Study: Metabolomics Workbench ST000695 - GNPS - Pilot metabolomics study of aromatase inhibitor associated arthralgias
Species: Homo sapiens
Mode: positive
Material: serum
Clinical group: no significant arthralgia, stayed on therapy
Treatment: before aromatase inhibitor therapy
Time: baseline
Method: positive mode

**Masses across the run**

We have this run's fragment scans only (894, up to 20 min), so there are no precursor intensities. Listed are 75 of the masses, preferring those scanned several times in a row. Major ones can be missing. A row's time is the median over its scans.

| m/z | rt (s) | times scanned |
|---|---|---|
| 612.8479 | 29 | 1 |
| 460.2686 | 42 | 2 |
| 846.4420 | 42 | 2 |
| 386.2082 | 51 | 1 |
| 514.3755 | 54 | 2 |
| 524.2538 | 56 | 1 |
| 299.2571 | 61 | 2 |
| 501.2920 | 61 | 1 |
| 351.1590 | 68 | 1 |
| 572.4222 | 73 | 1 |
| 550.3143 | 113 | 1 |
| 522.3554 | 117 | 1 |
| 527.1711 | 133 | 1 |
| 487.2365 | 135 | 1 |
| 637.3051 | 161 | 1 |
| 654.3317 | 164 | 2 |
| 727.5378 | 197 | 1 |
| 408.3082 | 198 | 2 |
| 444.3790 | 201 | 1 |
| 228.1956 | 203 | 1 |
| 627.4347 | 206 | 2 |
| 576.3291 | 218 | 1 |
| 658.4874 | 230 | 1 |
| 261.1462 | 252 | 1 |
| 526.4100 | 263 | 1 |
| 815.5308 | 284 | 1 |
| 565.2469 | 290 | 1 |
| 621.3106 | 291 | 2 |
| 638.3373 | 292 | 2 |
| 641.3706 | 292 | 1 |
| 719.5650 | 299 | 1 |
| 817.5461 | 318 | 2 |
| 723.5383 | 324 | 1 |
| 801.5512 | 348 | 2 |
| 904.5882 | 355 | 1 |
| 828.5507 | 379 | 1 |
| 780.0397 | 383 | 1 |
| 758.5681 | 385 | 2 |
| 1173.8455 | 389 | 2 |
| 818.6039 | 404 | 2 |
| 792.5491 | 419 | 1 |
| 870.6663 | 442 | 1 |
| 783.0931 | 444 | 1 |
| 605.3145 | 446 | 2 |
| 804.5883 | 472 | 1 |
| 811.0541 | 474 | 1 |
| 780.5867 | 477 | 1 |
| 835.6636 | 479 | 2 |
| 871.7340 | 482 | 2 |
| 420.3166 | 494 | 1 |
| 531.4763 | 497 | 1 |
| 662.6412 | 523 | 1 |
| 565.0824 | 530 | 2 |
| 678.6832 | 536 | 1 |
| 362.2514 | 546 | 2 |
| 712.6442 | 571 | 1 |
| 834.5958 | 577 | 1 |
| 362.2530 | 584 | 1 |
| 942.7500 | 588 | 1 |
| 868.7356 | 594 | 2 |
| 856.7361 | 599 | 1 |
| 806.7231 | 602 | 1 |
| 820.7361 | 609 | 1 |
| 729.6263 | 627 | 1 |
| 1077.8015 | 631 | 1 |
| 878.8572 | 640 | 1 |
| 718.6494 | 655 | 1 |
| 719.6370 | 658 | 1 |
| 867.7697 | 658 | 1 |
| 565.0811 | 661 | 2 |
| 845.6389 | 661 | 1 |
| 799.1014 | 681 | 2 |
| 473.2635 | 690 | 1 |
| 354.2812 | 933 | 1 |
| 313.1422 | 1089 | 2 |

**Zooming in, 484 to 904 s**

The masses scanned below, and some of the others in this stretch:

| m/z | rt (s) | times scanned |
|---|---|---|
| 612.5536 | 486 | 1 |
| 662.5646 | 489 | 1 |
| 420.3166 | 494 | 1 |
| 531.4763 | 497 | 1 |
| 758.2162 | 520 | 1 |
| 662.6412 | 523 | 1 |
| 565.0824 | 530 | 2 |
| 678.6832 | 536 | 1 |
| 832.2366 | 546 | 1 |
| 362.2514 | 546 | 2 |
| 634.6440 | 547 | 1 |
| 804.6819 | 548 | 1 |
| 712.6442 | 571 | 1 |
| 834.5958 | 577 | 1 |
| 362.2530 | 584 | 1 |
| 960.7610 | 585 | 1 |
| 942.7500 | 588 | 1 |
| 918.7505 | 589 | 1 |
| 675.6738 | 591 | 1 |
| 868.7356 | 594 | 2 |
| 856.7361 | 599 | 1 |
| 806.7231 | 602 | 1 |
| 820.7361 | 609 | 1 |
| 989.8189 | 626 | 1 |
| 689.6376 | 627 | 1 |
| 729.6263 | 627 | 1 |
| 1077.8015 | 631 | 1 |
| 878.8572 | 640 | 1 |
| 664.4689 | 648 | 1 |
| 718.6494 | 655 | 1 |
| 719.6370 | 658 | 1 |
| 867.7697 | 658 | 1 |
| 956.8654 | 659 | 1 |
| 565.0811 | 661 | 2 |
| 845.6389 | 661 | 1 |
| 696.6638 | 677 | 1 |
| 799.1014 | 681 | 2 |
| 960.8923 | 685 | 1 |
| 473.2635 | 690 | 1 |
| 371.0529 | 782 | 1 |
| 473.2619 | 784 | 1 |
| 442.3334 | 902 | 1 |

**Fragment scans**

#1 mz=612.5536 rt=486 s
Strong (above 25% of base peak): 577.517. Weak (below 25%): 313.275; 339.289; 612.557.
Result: C37H74NO5+; most likely C37H70O5 as [M+NH4]+. No structure assigned. Estimated probability 0.98. Likely class: Glycerolipids.
Fragment ions: 612.557 precursor; 577.517 C37H69O4+ (loss of H2O + NH3); 339.289 C21H39O3+; 313.275 C19H37O3+

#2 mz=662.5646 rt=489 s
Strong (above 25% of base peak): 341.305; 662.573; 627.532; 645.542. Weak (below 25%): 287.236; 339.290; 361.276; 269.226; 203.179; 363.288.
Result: Best ion formula, uncertain: C41H76NO5+.
Fragment ions: 662.573 precursor; 627.532 C41H71O4+ (loss of H2O + NH3); 363.288 C23H39O3+; 361.276 C23H37O3+; 341.305 C21H41O3+; 339.290 C21H39O3+; 287.236 C20H31O+; 269.226 C20H29+; 203.179 C15H23+

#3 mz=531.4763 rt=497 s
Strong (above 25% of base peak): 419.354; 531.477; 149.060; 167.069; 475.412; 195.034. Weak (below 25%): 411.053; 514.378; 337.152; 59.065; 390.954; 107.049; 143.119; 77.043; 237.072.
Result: The ion is C35H63O3+. This ion alone may not settle the call. Estimated probability 0.94.
Fragment ions: 531.477 precursor; 475.412 C31H55O3+ (loss of C4H8); 419.354 C27H47O3+; 149.060 C9H9O2+; 107.049 C7H7O+

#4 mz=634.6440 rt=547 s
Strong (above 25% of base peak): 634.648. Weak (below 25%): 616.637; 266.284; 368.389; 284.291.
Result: The ion is C42H84NO2+. Estimated probability 1.00.
Fragment ions: 634.648 precursor; 616.637 C42H82NO+ (loss of H2O); 368.389 C24H50NO+; 266.284 C18H36N+

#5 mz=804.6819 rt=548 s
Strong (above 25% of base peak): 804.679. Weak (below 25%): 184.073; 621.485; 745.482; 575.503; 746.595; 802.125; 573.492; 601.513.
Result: [M+H]+ of PC O-38:0, C46H94NO7P (rule-based lipid annotation).
Fragment ions: 804.679 precursor; 621.485 C34H70O7P+; 184.073 C5H15NO4P+

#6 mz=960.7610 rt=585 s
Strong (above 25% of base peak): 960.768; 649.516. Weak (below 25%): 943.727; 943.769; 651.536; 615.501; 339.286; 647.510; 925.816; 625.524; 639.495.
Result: Best ion formula, uncertain: C61H102NO7+. This ion alone may not settle the call. Estimated probability 0.55.
Fragment ions: 960.768 precursor; 943.769 C61H101NO6+•; 651.536 C43H71O4+; 649.516 C43H69O4+; 615.501 C39H67O5+

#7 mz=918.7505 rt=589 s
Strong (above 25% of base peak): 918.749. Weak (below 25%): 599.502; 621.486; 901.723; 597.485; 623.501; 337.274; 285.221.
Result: Level 4: C59H100NO6+.
Fragment ions: 918.749 precursor; 623.501 C41H67O4+; 621.486 C41H65O4+; 599.502 C39H67O4+; 337.274 C21H37O3+; 285.221 C20H29O+

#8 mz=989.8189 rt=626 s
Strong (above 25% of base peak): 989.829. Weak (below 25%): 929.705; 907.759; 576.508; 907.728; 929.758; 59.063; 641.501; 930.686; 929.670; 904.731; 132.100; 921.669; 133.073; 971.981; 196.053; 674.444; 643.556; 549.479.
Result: Best ion formula, uncertain: C63H109N2O6+. This ion alone may not settle the call.

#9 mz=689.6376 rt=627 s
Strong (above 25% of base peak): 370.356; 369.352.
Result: Ranked ion formulas (unconfirmed): C40H85N2O6+ 0.15.

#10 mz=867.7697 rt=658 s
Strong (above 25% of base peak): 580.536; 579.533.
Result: Best ion formula, uncertain: C55H104NaO5+. This ion alone may not settle the call.

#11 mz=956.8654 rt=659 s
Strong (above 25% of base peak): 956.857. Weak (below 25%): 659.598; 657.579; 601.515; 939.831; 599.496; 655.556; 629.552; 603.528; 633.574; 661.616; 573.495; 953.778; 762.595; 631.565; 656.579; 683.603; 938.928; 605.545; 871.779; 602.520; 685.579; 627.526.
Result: The ion is best explained as C61H114NO6+.
Fragment ions: 956.857 precursor; 871.779 C56H103O6+ (loss of C5H11N); 685.579 C44H77O5+; 683.603 C45H79O4+; 661.616 C43H81O4+; 659.598 C43H79O4+; 657.579 C43H77O4+; 656.579 C39H78NO6+; 655.556 C42H73NO4+•; 633.574 C40H75NO4+•; 631.565 C41H75O4+; 629.552 C41H73O4+

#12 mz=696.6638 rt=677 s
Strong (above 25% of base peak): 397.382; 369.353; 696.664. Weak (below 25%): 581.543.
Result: [M+NH4]+ of C47H82O2: SE 29:1/18:1, CCCCCCCCC=CCCCCCCCC(=O)OC1CCC2(C)C(=CCC3C2CCC2(C)C(C(C)CCC(CC)C(C)C)CCC32)C1, or an isomer much like it. Estimated probability 0.97. Likely class: Steroids and steroid derivatives.
Structure candidates for C47H82O2 [M+NH4]+, most likely first: SE 29:1/18:1, CCCCCCCCC=CCCCCCCCC(=O)OC1CCC2(C)C(=CCC3C2CCC2(C)C(C(C)CCC(CC)C(C)C)CCC32)C1 0.29; not listed 0.71
Fragment ions: 696.664 precursor; 397.382 C29H49+; 369.353 C27H45+

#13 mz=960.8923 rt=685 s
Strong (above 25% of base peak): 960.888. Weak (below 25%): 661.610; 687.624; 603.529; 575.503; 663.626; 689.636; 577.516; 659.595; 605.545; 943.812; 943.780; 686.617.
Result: The ion is best explained as C61H118NO6+.
Fragment ions: 960.888 precursor; 689.636 C44H83NO4+•; 663.626 C43H83O4+; 661.610 C43H81O4+; 659.595 C43H79O4+; 577.516 C37H69O4+; 575.503 C37H67O4+

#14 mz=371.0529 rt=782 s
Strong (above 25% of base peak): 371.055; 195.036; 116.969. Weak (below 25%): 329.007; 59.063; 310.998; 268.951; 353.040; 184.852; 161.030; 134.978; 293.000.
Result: Reads as metal adduct ion. Estimated probability 0.78.

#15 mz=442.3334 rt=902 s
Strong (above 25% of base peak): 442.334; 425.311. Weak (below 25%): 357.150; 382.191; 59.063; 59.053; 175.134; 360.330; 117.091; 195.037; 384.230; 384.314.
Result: Ranked ion formulas (unconfirmed): C25H48NO3S+ 0.44.

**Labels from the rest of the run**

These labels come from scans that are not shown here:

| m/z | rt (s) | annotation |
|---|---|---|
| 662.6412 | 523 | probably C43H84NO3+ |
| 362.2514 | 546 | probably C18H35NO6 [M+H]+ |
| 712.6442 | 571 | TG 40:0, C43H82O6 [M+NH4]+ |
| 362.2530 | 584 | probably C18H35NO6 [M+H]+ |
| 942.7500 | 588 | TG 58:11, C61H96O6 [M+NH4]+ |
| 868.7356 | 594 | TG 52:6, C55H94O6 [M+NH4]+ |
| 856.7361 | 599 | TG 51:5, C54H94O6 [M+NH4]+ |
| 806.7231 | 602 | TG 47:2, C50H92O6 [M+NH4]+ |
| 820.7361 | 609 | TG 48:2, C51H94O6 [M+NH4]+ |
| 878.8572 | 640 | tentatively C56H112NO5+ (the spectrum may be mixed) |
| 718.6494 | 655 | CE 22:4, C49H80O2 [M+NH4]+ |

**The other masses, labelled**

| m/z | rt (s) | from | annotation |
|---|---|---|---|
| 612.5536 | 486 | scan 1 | probably C37H70O5 [M+NH4]+ |
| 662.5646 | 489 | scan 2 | tentatively C41H76NO5+ |
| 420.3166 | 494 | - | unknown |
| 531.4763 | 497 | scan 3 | probably C35H63O3+ |
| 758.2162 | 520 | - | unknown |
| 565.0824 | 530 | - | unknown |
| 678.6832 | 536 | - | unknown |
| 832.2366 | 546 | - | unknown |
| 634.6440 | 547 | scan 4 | C42H84NO2+ |
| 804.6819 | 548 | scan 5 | PC O-38:0, C46H94NO7P [M+H]+ |
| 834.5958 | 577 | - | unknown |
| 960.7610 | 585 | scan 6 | tentatively C61H102NO7+ |
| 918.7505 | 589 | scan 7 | C59H100NO6+ |
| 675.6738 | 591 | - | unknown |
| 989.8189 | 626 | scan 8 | tentatively C63H109N2O6+ |
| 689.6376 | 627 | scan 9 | unknown |
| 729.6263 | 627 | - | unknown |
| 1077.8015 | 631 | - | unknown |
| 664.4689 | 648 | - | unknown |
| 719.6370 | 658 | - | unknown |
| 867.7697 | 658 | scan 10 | tentatively C55H104NaO5+ |
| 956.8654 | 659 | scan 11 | C61H114NO6+ |
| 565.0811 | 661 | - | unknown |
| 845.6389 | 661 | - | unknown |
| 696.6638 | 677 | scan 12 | SE 29:1/18:1 or an isomer, C47H82O2 [M+NH4]+ |
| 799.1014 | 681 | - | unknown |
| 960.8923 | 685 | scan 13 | C61H118NO6+ |
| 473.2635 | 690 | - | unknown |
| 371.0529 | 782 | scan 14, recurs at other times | probably a metal adduct ion (perhaps background, or a peak's tail) |
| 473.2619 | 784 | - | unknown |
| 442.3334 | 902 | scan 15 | unknown |